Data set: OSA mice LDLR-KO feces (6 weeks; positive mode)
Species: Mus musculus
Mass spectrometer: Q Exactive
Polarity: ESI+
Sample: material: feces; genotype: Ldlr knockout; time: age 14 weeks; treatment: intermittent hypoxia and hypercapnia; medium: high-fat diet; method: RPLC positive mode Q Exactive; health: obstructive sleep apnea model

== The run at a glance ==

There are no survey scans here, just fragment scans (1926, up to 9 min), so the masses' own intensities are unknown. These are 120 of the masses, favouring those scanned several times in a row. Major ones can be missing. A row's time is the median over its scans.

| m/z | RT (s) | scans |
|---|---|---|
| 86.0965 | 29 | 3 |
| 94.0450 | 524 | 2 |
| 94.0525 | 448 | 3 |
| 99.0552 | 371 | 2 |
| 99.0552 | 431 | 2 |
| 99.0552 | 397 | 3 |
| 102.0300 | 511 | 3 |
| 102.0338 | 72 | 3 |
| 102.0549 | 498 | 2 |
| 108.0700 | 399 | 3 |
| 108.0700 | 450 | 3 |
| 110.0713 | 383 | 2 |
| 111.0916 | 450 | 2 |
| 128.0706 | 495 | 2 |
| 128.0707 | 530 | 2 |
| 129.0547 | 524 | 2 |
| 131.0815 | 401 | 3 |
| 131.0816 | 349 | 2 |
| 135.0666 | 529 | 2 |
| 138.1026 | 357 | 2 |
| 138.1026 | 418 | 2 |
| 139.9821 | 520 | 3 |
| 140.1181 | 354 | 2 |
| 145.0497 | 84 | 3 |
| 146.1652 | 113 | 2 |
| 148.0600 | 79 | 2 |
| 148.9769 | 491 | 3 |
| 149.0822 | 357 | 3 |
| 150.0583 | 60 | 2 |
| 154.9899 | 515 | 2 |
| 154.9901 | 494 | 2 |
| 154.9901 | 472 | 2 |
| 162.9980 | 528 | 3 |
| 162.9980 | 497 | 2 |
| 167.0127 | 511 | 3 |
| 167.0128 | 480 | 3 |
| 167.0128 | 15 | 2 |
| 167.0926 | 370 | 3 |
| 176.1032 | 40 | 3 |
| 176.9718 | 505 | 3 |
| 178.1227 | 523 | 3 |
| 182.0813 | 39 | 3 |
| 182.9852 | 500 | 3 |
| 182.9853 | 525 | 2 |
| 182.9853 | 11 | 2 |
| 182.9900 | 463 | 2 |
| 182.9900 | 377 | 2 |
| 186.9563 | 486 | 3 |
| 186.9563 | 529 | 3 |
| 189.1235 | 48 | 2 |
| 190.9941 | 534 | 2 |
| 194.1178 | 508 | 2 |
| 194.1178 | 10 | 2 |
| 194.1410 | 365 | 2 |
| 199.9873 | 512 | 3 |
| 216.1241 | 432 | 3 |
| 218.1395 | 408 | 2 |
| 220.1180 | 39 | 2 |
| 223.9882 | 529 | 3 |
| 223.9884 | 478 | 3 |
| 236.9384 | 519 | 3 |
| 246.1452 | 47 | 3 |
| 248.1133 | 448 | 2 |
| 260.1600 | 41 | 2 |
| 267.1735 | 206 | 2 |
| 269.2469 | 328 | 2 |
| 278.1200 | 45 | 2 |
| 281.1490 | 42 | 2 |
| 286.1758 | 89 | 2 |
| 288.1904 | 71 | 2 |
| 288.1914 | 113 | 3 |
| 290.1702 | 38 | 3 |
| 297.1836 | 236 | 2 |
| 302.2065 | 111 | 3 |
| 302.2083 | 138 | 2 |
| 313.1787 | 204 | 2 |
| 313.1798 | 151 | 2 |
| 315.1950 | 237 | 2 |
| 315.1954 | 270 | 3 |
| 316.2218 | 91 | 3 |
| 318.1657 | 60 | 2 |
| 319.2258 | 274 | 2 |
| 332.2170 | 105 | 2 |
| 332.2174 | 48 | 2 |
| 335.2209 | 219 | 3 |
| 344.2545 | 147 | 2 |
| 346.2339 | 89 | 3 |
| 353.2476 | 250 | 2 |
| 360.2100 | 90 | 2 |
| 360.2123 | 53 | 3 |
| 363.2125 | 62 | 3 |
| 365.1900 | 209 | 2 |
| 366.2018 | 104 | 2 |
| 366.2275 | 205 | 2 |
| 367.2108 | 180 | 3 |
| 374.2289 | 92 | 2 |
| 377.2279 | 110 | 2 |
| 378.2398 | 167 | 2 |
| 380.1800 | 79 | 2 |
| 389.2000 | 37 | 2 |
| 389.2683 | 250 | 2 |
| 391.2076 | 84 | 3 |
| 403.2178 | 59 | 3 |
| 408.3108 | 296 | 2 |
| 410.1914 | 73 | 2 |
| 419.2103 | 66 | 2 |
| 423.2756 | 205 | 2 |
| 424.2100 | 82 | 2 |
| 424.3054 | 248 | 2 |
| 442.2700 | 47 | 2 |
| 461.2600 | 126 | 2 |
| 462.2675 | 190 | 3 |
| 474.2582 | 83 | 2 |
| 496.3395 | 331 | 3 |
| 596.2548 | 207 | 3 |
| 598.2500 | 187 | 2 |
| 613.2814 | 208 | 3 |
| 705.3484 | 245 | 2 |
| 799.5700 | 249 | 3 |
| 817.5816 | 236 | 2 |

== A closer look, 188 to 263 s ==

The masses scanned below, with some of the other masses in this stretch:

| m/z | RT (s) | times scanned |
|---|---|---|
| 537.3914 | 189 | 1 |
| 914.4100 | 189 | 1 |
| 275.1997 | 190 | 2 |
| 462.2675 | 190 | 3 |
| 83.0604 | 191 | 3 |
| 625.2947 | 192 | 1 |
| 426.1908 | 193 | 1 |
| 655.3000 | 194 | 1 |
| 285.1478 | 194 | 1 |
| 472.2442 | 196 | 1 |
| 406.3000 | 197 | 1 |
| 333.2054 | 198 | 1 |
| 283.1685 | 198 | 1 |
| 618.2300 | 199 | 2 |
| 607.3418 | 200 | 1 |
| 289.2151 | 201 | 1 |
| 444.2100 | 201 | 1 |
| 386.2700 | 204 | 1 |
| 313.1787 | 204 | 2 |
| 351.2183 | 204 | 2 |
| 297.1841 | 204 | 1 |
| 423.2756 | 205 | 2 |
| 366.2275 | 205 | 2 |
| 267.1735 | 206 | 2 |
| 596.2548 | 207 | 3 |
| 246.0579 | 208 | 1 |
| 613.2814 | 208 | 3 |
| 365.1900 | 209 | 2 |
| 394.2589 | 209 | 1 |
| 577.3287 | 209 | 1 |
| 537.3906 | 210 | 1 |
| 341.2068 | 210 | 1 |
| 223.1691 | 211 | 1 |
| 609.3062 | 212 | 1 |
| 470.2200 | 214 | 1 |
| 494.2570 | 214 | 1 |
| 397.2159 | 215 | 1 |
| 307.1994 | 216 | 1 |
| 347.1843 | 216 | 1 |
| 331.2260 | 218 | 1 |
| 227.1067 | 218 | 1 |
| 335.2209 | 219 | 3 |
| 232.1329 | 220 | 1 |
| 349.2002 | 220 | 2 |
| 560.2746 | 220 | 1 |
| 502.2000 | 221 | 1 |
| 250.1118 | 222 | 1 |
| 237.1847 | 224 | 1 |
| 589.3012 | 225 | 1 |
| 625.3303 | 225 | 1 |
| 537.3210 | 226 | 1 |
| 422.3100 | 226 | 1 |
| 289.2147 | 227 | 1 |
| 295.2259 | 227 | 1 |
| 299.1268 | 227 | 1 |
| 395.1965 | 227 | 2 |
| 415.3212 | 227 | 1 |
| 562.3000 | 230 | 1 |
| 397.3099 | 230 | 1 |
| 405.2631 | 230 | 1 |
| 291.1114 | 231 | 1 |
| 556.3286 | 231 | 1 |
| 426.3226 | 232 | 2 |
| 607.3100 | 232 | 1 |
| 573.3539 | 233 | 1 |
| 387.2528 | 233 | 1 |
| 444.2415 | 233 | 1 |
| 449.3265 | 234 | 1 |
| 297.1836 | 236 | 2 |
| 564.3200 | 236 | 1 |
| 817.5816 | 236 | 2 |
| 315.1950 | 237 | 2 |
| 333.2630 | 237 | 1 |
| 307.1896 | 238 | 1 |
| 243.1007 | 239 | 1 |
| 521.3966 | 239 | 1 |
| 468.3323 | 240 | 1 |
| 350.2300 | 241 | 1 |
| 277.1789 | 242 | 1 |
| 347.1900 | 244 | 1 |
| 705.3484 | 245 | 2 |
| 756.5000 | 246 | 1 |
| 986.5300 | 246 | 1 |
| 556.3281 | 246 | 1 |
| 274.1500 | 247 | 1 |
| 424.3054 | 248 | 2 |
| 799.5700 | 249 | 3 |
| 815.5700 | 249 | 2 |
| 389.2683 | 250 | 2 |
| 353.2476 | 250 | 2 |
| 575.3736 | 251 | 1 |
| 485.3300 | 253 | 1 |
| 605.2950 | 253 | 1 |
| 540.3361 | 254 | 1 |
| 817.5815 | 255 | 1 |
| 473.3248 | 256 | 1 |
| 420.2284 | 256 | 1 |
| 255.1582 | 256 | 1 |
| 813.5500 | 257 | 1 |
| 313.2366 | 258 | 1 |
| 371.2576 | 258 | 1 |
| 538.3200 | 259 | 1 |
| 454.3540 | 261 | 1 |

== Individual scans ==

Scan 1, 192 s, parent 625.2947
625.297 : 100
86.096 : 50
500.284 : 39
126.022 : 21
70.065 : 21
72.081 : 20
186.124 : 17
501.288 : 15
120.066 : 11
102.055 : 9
Tentative composition C29H42N6NaO8+. Another ion of the same compound would help confirm this. Estimated probability 0.73.
Fragment ions:
70.065 C4H8N+
72.081 C4H10N+
86.096 C5H12N+
102.055 C4H8NO2+
120.066 C4H10NO3+
625.297 precursor

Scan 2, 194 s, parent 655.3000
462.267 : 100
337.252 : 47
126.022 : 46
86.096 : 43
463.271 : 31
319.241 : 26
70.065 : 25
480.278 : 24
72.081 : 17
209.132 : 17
Fragments with one fitting formula: 86.096 C5H12N+, 72.081 C4H10N+, 70.065 C4H8N+. Possible markers: 86.096 (leucine or isoleucine immonium), 70.065 (proline immonium). Formula: undetermined. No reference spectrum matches.

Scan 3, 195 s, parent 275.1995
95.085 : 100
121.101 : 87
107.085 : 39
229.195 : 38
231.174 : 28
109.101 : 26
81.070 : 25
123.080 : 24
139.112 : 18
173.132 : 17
The ion is C18H27O2+. Estimated probability 1.00.
Fragment ions:
81.070 C6H9+ loss of C12H18O2
95.085 C7H11+ loss of C11H16O2
107.085 C8H11+ loss of C10H16O2
109.101 C8H13+ loss of C10H14O2
121.101 C9H13+ loss of C9H14O2
123.080 C8H11O+ loss of C10H16O
139.112 C9H15O+ loss of C9H12O
173.132 C13H17+ loss of C5H10O2
229.195 C17H25+ loss of CH2O2
231.174 C16H23O+ loss of C2H4O

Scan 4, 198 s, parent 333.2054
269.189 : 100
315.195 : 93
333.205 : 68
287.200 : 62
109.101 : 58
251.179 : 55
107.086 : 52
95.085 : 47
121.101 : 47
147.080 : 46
The ion is C20H29O4+. Estimated probability 1.00.
Fragment ions:
95.085 C7H11+
107.086 C8H11+
109.101 C8H13+
121.101 C9H13+
147.080 C10H11O+ loss of C10H18O3
251.179 C19H23+
269.189 C19H25O+ loss of CH2O2 + H2O
287.200 C19H27O2+ loss of CH2O2
315.195 C20H27O3+ loss of H2O
333.205 precursor

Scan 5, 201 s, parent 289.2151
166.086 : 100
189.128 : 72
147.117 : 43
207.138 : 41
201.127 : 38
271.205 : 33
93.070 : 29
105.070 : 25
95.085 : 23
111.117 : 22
Tentative composition C19H29O2+. This scan alone may not settle the call. Estimated probability 0.90.
Fragment ions:
93.070 C7H9+ loss of C12H20O2
95.085 C7H11+ loss of C12H18O2
105.070 C8H9+ loss of C11H20O2
111.117 C8H15+ loss of C11H14O2
147.117 C11H15+ loss of C8H14O2
189.128 C13H17O+ loss of C6H12O
201.127 C14H17O+ loss of C5H12O
207.138 C13H19O2+ loss of C6H10
271.205 C19H27O+ loss of H2O
Ranked candidates for C19H28O2 [M+H]+:
CC12CCC3C(CC=C4CC(O)CCC43C)C1CC=C2O 0.19
CC12CCCC1C1CCC3CC(=O)C(=O)CC3(C)C1CC2 0.08
Trestolone, CC1C=C2CC(=O)CCC2C2CCC3(C)C(O)CCC3C12 0.03
something else 0.70

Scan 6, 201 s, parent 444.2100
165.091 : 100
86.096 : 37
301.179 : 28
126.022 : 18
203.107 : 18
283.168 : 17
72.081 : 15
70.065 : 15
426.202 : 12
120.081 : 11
Losses from the precursor: H2O to 426.202. Fragments with one fitting formula: 120.081 C8H10N+, 86.096 C5H12N+, 72.081 C4H10N+, 70.065 C4H8N+. Possible markers: 86.096 (leucine or isoleucine immonium), 70.065 (proline immonium). Formula candidates: C23H30N3O6+, score 0.10. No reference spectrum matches.

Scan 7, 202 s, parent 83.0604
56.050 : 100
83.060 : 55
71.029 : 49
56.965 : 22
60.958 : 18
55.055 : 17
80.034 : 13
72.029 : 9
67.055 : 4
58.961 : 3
The ion is C4H7N2+. This scan alone may not settle the call.

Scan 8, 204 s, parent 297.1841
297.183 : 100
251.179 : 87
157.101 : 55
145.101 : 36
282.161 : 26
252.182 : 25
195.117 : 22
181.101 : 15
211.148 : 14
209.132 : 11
The ion is C20H25O2+. Estimated probability 1.00.
Fragment ions:
145.101 C11H13+ loss of C9H12O2
157.101 C12H13+ loss of C8H12O2
181.101 C14H13+ loss of C6H12O2
195.117 C15H15+ loss of C5H10O2
209.132 C16H17+ loss of C4H8O2
211.148 C16H19+ loss of C4H6O2
251.179 C19H23+ loss of CH2O2
297.183 precursor
Ranked candidates:
CC(C)(O)c1ccc2c(c1)C(O)CC1C(C)(C(=O)O)CCCC21C as [M+H-2H2O]+ 0.19
C=C(C)c1ccc2c(c1)C=CC1C(C)(C(=O)O)CCCC21C as [M+H]+ 0.05
something else 0.76

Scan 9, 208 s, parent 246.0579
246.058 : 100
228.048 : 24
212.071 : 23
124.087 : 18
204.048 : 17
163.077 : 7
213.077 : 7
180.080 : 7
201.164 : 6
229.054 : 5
Ion C13H12NO2S+, likely [M+H]+ of C13H11NO2S; structure open. Estimated probability 0.84.
Fragment ions:
180.080 C13H10N+ loss of H2O2S
204.048 C11H10NOS+ loss of C2H2O
212.071 C13H10NO2+ loss of H2S
228.048 C13H10NOS+ loss of H2O
246.058 precursor

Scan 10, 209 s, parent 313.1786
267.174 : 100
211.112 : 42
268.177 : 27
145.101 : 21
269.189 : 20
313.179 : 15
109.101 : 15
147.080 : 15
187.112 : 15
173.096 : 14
The ion is C20H25O3+. Estimated probability 1.00.
Fragment ions:
109.101 C8H13+
145.101 C11H13+ loss of C9H12O3
147.080 C10H11O+ loss of C10H14O2
173.096 C12H13O+ loss of C8H12O2
187.112 C13H15O+ loss of C7H10O2
211.112 C15H15O+ loss of C5H10O2
267.174 C19H23O+ loss of CH2O2
269.189 C19H25O+ loss of CO2
313.179 precursor

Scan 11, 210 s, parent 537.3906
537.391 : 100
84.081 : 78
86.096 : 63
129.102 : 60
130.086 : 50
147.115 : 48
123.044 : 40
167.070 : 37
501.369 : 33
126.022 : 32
Ion C30H53N2O6+, likely [M+H]+ of C30H52N2O6; structure open. Estimated probability 0.80. Likely class: Steroids and steroid derivatives.
Fragment ions:
84.081 C5H10N+
86.096 C5H12N+
123.044 C7H7O2+
129.102 C6H13N2O+
130.086 C6H12NO2+
167.070 C9H11O3+
501.369 C30H49N2O4+ loss of 2 H2O
537.391 precursor
Ranked candidates for C30H52N2O6 [M+H]+:
Lys-CA, CC(CCC(=O)NC(CCCCN)C(=O)O)C1CCC2C3C(O)CC4CC(O)CCC4(C)C3CC(O)C12C 0.10
Lys-bMCA, CC(CCC(=O)NC(CCCCN)C(=O)O)C1CCC2C3C(O)C(O)C4CC(O)CCC4(C)C3CCC12C (in silico) 0.06
something else 0.84

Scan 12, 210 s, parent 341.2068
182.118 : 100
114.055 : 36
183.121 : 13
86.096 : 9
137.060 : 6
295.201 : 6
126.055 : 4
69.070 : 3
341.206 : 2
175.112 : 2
Ion C17H29N2O5+, likely [M+H]+ of C17H28N2O5; structure open. Estimated probability 0.84. Likely class: Carboxylic acids and derivatives. This scan alone may not settle the call.
Fragment ions:
86.096 C5H12N+
114.055 C5H8NO2+
126.055 C6H8NO2+
137.060 C8H9O2+
182.118 C10H16NO2+ loss of C7H13NO3
295.201 C16H27N2O3+ loss of CH2O2
341.206 precursor

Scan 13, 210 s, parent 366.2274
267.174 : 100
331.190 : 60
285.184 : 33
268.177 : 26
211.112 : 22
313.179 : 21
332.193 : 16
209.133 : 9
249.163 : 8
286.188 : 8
Ion C20H32NO5+, likely [M+NH4]+ of C20H28O5; structure open. Estimated probability 0.94.
Fragment ions:
249.163 C19H21+
267.174 C19H23O+
285.184 C19H25O2+
313.179 C20H25O3+ loss of 2 H2O + NH3
331.190 C20H27O4+ loss of H2O + NH3

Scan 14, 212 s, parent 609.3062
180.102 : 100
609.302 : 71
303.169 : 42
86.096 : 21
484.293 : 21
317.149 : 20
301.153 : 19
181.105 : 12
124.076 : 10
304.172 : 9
Fragments with one fitting formula: 86.096 C5H12N+. Possible markers: 86.096 (leucine or isoleucine immonium). Formula: undetermined. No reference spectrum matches.

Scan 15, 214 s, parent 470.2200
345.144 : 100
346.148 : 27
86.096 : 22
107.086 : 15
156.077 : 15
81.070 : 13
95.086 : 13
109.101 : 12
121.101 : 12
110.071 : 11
Fragments with one fitting formula: 121.101 C9H13+, 109.101 C8H13+, 107.086 C8H11+, 95.086 C7H11+, 86.096 C5H12N+, 81.070 C6H9+. Possible markers: 86.096 (leucine or isoleucine immonium). Formula: undetermined. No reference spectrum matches.

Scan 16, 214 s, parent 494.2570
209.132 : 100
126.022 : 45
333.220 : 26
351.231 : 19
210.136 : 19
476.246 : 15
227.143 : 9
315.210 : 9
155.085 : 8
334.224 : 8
Level 3: related to the [M+H]+ ion of a known compound, CC(CCC(=O)NCCS(=O)(=O)O)C1CCC2C3C=CC4CC(=O)CCC4(C)C3CC(O)C12C, with -H2 (-2.0157 Da). Formula C26H39NO6S, [M+H]+. The formula is firmer than the structure.
Fragment ions:
126.022 C2H8NO3S+
155.085 C12H11+
209.132 C16H17+
227.143 C16H19O+
315.210 C24H27+
333.220 C24H29O+
351.231 C24H31O2+
476.246 C26H38NO5S+ loss of H2O

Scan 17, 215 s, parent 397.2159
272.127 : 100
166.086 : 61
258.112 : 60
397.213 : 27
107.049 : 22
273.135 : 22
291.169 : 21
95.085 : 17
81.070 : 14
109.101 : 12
Fragments with one fitting formula: 109.101 C8H13+, 95.085 C7H11+, 81.070 C6H9+. Formula: undetermined. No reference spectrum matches.

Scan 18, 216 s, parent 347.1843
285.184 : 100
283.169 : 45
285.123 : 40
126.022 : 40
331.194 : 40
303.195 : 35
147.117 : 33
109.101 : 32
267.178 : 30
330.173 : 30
The ion is C20H27O5+. Estimated probability 1.00.
Fragment ions:
109.101 C8H13+
147.117 C11H15+
283.169 C19H23O2+ loss of CH2O2 + H2O
285.184 C19H25O2+ loss of CH2O3
303.195 C19H27O3+ loss of CO2

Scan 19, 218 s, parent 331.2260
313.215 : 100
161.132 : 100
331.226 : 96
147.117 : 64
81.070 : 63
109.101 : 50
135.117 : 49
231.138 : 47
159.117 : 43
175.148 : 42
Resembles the [M+H-H2O]+ spectrum of a known compound (CC(CC(=O)O)C1CCC2C3CC(O)C4CC(O)CCC4(C)C3CCC12C, m/z 361.2737); the precursor differs by -C2H6. That gives C21H31O3+. The link is tentative.
Fragment ions:
109.101 C8H13+
135.117 C10H15+ loss of C11H16O3
147.117 C11H15+ loss of C10H16O3
159.117 C12H15+ loss of C9H16O3
161.132 C12H17+ loss of C9H14O3
175.148 C13H19+ loss of C8H12O3
231.138 C15H19O2+ loss of C6H12O
313.215 C21H29O2+ loss of H2O
331.226 precursor

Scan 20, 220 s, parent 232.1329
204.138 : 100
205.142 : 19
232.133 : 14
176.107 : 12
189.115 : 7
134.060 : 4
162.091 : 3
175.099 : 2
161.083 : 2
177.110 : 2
The ion is C14H18NO2+. Estimated probability 1.00.
Fragment ions:
176.107 C11H14NO+ loss of C3H4O
204.138 C13H18NO+ loss of CO
232.133 precursor

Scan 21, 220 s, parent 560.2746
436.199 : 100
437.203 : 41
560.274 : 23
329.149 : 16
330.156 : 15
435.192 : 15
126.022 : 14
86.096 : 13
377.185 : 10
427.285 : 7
Tentative composition C27H46NO7S2+. This scan alone may not settle the call.

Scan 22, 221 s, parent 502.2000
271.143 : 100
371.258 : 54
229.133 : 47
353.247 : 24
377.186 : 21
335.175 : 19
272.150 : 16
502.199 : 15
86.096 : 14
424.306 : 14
Fragments with one fitting formula: 86.096 C5H12N+. Formula: undetermined. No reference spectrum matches.

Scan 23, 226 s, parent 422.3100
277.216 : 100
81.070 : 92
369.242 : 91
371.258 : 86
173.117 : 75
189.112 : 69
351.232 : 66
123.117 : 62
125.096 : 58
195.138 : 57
The ion is C21H44NO7+. Estimated probability 0.95. Likely class: Fatty Acyls. This scan alone may not settle the call.
Fragment ions:
81.070 C6H9+
123.117 C9H15+
125.096 C8H13O+
173.117 C9H17O3+
189.112 C9H17O4+
195.138 C12H19O2+
277.216 C18H29O2+

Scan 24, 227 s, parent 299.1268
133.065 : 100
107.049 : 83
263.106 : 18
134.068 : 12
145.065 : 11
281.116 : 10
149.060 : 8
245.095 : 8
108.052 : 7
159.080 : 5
Enterolactone, C18H18O4, [M+H]+, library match (level 2). SMILES O=C1OCC(Cc2cccc(O)c2)C1Cc1cccc(O)c1. Compound class: Lignans, neolignans and related compounds > Furanoid lignans.
Fragment ions:
107.049 C7H7O+ (*Cc1cccc(O)c1)
133.065 C9H9O+ loss of C9H10O3
145.065 C10H9O+ loss of C8H10O3
149.060 C9H9O2+ loss of C9H10O2
159.080 C11H11O+ loss of C7H8O3
245.095 C18H13O+ loss of 3 H2O
263.106 C18H15O2+ loss of 2 H2O
281.116 C18H17O3+ loss of H2O

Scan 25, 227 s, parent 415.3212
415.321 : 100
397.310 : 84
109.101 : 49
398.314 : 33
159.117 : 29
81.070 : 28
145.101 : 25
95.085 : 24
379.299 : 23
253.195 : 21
The ion is C27H43O3+. Estimated probability 1.00.
Fragment ions:
81.070 C6H9+
95.085 C7H11+
109.101 C8H13+
145.101 C11H13+
159.117 C12H15+
253.195 C19H25+ loss of C8H18O3
379.299 C27H39O+ loss of 2 H2O
397.310 C27H41O2+ loss of H2O
415.321 precursor

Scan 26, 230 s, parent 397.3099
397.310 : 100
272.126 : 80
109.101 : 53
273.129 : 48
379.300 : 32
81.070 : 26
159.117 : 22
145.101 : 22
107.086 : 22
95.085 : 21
The ion is C27H41O2+. Estimated probability 1.00. Likely class: Steroids and steroid derivatives.
Fragment ions:
81.070 C6H9+
95.085 C7H11+
107.086 C8H11+
109.101 C8H13+
145.101 C11H13+
159.117 C12H15+
379.300 C27H39O+ loss of H2O
397.310 precursor

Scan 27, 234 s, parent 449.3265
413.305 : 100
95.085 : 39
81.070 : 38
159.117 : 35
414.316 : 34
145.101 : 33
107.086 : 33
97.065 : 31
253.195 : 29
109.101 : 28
Losses from the precursor: 2 H2O to 413.305. Fragments with one fitting formula: 159.117 C12H15+, 145.101 C11H13+, 109.101 C8H13+, 107.086 C8H11+, 95.085 C7H11+, 81.070 C6H9+. Formula: undetermined. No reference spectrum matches.

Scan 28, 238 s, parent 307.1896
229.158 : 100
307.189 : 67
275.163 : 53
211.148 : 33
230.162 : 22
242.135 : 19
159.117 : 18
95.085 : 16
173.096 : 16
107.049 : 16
Ion C18H27O4+, likely [M+H]+ of C18H26O4; structure open. Estimated probability 0.81.
Fragment ions:
95.085 C7H11+
107.049 C7H7O+
159.117 C12H15+ loss of C6H12O4
173.096 C12H13O+ loss of C6H14O3
211.148 C16H19+
229.158 C16H21O+ loss of C2H6O3
275.163 C17H23O3+ loss of CH4O
307.189 precursor

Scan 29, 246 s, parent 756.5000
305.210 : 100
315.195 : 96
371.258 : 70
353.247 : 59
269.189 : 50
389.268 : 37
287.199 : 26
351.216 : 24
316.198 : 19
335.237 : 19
Formula: undetermined. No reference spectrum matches.

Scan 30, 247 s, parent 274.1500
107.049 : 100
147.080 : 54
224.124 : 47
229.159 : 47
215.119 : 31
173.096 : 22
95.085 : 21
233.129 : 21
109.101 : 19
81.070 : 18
Formula: undetermined. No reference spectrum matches.

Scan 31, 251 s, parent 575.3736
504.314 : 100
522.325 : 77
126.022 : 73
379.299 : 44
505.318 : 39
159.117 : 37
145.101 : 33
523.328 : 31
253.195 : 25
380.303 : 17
[M+NH4]+ of C29H51NO7S; a weak lead is CC(CCCC(C)C1CCC2C3C(O)CC4CC(O)CCC4(C)C3CC(O)C12C)C(=O)NCCS(=O)(=O)O or something close to it. Estimated probability 0.52. Likely class: Steroids and steroid derivatives.
Fragment ions:
126.022 C2H8NO3S+
145.101 C11H13+
159.117 C12H15+
253.195 C19H25+
504.314 C29H46NO4S+
522.325 C29H48NO5S+ loss of 2 H2O + NH3
Ranked candidates for C29H51NO7S [M+NH4]+:
CC(CCCC(C)C1CCC2C3C(O)CC4CC(O)CCC4(C)C3CC(O)C12C)C(=O)NCCS(=O)(=O)O 0.27
CC(CCCC(C)C1CCC2C3C(O)CC4CC(O)CC(O)C4(C)C3CCC12C)C(=O)NCCS(=O)(=O)O 0.03
something else 0.70

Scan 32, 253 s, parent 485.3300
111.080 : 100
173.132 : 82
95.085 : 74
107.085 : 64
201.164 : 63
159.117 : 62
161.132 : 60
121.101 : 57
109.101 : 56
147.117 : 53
Fragments with one fitting formula: 173.132 C13H17+, 161.132 C12H17+, 159.117 C12H15+, 147.117 C11H15+, 121.101 C9H13+, 109.101 C8H13+, 107.085 C8H11+, 95.085 C7H11+. Formula: undetermined. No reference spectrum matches.

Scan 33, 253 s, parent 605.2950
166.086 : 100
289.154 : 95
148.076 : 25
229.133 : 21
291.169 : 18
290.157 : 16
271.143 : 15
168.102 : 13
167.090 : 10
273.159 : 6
The ion is C33H41N4O7+. Estimated probability 0.92. Likely class: Tetrapyrroles and derivatives.
Fragment ions:
148.076 C9H10NO+
166.086 C9H12NO2+
168.102 C9H14NO2+
229.133 C14H17N2O+
271.143 C16H19N2O2+
273.159 C16H21N2O2+
289.154 C16H21N2O3+
291.169 C16H23N2O3+

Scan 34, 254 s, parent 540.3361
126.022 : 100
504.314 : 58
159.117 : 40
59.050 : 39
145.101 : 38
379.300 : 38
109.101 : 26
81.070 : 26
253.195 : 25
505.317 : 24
Comes out with scan 31, and together they fit one molecule, C29H51NO7S, as [M+NH4]+ there and [M+H-H2O]+ here. So this ion is probably C29H50NO6S+.
Fragment ions:
59.050 C3H7O+
81.070 C6H9+
109.101 C8H13+
126.022 C2H8NO3S+
145.101 C11H13+
159.117 C12H15+
253.195 C19H25+
504.314 C29H46NO4S+ loss of 2 H2O

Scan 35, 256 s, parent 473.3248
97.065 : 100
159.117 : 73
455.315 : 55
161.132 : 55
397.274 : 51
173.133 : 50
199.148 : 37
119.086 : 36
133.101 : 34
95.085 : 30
The ion is C29H45O5+. Estimated probability 1.00.
Fragment ions:
95.085 C7H11+
97.065 C6H9O+
119.086 C9H11+
133.101 C10H13+
159.117 C12H15+
161.132 C12H17+
173.133 C13H17+
199.148 C15H19+
397.274 C26H37O3+ loss of C3H8O2
455.315 C29H43O4+ loss of H2O

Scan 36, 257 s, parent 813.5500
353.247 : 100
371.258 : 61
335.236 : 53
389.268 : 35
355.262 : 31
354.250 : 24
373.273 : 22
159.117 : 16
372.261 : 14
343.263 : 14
The ion is C48H77O10+. Estimated probability 0.92. Likely class: Steroids and steroid derivatives.
Fragment ions:
159.117 C12H15+
335.236 C24H31O+
343.263 C23H35O2+
353.247 C24H33O2+
355.262 C24H35O2+
371.258 C24H35O3+
373.273 C24H37O3+
389.268 C24H37O4+

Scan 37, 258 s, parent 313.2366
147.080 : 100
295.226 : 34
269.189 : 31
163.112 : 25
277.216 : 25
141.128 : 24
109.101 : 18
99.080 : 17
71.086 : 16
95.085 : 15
The ion is C18H33O4+. Estimated probability 1.00.
Fragment ions:
71.086 C5H11+
95.085 C7H11+
99.080 C6H11O+
109.101 C8H13+
141.128 C9H17O+ loss of C9H16O3
147.080 C10H11O+
163.112 C11H15O+
277.216 C18H29O2+ loss of 2 H2O
295.226 C18H31O3+ loss of H2O

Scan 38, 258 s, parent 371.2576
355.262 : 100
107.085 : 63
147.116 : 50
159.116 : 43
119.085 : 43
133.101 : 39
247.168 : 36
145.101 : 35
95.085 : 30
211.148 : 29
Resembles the [M+H-2H2O]+ spectrum of cholic acid (CC(CCC(=O)O)C1CCC2C3C(O)CC4CC(O)CCC4(C)C3CC(O)C12C, m/z 373.2737); the precursor differs by -H2. Ion formula C24H35O3+. Treat the relationship as a lead only.
Fragment ions:
95.085 C7H11+
107.085 C8H11+
119.085 C9H11+
133.101 C10H13+
145.101 C11H13+
147.116 C11H15+
159.116 C12H15+
211.148 C16H19+ loss of C8H16O3
247.168 C16H23O2+ loss of C8H12O

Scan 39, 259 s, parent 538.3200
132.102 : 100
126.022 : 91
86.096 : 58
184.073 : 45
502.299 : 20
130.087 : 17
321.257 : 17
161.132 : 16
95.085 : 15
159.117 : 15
Losses from the precursor: 2 H2O to 502.299. Fragments with one fitting formula: 161.132 C12H17+, 159.117 C12H15+, 95.085 C7H11+, 86.096 C5H12N+. Formula candidates: C29H48NO6S+, score 0.32. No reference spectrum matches.

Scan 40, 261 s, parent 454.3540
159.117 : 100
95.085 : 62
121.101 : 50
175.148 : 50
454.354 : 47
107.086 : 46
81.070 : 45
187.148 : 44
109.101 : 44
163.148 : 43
Tentative composition C26H48NO5+. Estimated probability 0.88.
Fragment ions:
81.070 C6H9+
95.085 C7H11+
107.086 C8H11+
109.101 C8H13+
121.101 C9H13+
159.117 C12H15+
163.148 C12H19+
175.148 C13H19+
187.148 C14H19+
454.354 precursor
Ranked candidates for C26H44O5 [M+NH4]+:
CCC1C(O)C2C3CCC(C(C)CCC(=O)O)C3(C)CC(O)C2C2(C)CCC(O)CC12 0.09
CCOC(=O)CCC(C)C1CCC2C3C(O)C(O)C4CC(O)CCC4(C)C3CCC12C 0.07
something else 0.84

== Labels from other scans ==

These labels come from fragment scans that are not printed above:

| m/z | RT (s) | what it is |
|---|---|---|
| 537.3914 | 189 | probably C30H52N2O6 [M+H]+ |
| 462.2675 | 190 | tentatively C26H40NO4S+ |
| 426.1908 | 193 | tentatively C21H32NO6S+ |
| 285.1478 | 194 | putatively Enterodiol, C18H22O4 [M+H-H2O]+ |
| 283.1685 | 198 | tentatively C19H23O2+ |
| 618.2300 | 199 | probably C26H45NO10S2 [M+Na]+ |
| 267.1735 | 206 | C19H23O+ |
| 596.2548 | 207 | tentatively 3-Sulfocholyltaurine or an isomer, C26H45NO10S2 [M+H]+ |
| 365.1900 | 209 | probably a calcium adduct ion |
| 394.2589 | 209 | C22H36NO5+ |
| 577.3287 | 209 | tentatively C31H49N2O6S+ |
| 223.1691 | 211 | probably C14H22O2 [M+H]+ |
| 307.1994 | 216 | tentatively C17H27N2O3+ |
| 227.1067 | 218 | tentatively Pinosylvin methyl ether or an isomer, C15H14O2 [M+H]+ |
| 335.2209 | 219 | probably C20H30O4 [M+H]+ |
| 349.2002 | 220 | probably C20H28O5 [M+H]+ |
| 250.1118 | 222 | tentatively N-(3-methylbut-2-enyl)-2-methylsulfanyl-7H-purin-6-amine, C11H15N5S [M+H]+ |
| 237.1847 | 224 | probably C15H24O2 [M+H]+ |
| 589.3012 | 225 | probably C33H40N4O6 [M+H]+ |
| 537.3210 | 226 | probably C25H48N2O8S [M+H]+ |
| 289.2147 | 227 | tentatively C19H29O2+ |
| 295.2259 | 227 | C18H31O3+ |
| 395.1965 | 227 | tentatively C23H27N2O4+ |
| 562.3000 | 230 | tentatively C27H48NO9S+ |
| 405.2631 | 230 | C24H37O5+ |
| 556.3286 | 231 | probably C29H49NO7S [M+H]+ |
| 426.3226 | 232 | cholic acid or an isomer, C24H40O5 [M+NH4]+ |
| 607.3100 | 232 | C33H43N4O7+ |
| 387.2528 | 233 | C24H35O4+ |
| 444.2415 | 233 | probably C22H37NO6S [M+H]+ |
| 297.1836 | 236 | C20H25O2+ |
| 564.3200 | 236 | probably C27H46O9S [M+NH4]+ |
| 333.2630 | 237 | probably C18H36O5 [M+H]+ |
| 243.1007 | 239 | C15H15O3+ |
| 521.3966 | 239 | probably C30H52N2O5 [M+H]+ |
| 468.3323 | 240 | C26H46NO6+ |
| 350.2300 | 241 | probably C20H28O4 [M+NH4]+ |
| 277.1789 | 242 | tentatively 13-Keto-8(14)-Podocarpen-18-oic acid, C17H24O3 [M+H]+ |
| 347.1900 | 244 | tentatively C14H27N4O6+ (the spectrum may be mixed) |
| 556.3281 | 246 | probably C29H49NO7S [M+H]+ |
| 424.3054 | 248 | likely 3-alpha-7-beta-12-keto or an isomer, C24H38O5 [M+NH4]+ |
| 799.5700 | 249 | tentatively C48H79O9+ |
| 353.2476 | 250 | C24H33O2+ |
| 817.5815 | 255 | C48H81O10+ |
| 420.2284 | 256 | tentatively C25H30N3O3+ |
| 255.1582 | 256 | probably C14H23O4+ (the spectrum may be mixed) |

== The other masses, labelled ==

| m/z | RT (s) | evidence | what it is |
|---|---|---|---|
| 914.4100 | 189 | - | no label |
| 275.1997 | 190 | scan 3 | C18H27O2+ |
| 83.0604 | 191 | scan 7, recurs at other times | probably C4H7N2+ (perhaps background, or a peak's tail) |
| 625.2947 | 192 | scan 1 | tentatively C29H42N6NaO8+ |
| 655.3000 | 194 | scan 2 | no label |
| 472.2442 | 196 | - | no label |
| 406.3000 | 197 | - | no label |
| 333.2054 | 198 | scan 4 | C20H29O4+ |
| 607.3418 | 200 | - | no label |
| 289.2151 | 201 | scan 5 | tentatively C19H29O2+ |
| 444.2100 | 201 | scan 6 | no label |
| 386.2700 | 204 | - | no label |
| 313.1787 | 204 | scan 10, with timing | probably [M+H-2H2O]+ of the molecule that gives 366.2275 (C20H28O5) |
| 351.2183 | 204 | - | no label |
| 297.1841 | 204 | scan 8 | C20H25O2+ |
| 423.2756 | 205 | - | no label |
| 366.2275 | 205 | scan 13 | probably C20H28O5 [M+NH4]+ |
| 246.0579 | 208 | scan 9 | probably C13H11NO2S [M+H]+ |
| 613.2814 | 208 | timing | probably [M+NH4]+ of the molecule that gives 596.2548 (tentatively 3-Sulfocholyltaurine or an isomer) |
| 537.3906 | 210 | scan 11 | probably C30H52N2O6 [M+H]+ |
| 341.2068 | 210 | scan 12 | probably C17H28N2O5 [M+H]+ |
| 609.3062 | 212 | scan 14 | no label |
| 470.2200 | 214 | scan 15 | no label |
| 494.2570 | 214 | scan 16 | probably C26H39NO6S [M+H]+ |
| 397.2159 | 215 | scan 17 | no label |
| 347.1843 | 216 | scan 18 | C20H27O5+ |
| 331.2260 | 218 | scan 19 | C21H31O3+ |
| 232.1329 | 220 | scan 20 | C14H18NO2+ |
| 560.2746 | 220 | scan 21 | tentatively C27H46NO7S2+ |
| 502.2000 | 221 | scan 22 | no label |
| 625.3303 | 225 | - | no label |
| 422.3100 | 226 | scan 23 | probably C21H44NO7+ |
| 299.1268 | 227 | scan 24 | putatively Enterolactone, C18H18O4 [M+H]+ |
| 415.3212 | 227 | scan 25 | C27H43O3+ |
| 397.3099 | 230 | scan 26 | C27H41O2+ |
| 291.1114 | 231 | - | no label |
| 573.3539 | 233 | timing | probably [M+NH4]+ of the molecule that gives 556.3286 (C29H49NO7S) |
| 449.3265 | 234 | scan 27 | no label |
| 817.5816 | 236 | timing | probably [2M+H]+ of the molecule that gives 426.3226 (cholic acid or an isomer) |
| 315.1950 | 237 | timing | probably [M+H-H2O]+ of the molecule that gives 350.2300 (C20H28O4) |
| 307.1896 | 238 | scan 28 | probably C18H26O4 [M+H]+ |
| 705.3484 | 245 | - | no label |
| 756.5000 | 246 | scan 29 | no label |
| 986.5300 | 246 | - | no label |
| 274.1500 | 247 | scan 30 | no label |
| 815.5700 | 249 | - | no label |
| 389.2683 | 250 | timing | probably [M+H-H2O]+ of the molecule that gives 424.3054 (likely 3-alpha-7-beta-12-keto or an isomer) |
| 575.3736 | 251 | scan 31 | tentatively CC(CCCC(C)C1CCC2C3C(O)CC4CC(O)CCC4(C)C3CC(O)C12C)C(=O)NCCS(=O)(=O)O or an isomer, C29H51NO7S [M+NH4]+ |
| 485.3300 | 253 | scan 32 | no label |
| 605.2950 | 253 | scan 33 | C33H41N4O7+ |
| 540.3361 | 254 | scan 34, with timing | probably [M+H-H2O]+ of the molecule that gives 575.3736 (C29H51NO7S) |
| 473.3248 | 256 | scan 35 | C29H45O5+ |
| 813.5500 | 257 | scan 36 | C48H77O10+ |
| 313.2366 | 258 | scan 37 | C18H33O4+ |
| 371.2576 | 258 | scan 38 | C24H35O3+ |
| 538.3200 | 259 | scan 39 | no label |
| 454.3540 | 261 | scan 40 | tentatively C26H48NO5+ |

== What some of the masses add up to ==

- At 205 s, 2 masses probably come from one molecule, C20H28O5: 366.2275 [M+NH4]+ and 313.1787 [M+H-2H2O]+.
- At 207 s, 2 masses probably come from one molecule, tentatively 3-Sulfocholyltaurine or an isomer (C26H45NO10S2): 596.2548 [M+H]+ and 613.2814 [M+NH4]+.
- At 231 s, 2 masses probably come from one molecule, C29H49NO7S: 556.3286 [M+H]+ and 573.3539 [M+NH4]+.
- At 232 s, 2 masses probably come from one molecule, cholic acid or an isomer (C24H40O5): 426.3226 [M+NH4]+ and 817.5816 [2M+H]+.
- At 241 s, 2 masses probably come from one molecule, C20H28O4: 350.2300 [M+NH4]+ and 315.1950 [M+H-H2O]+.
- At 248 s, 2 masses probably come from one molecule, likely 3-alpha-7-beta-12-keto or an isomer (C24H38O5): 424.3054 [M+NH4]+ and 389.2683 [M+H-H2O]+.
- At 251 s, 2 masses probably come from one molecule, tentatively CC(CCCC(C)C1CCC2C3C(O)CC4CC(O)CCC4(C)C3CC(O)C12C)C(=O)NCCS(=O)(=O)O or an isomer (C29H51NO7S): 575.3736 [M+NH4]+ and 540.3361 [M+H-H2O]+.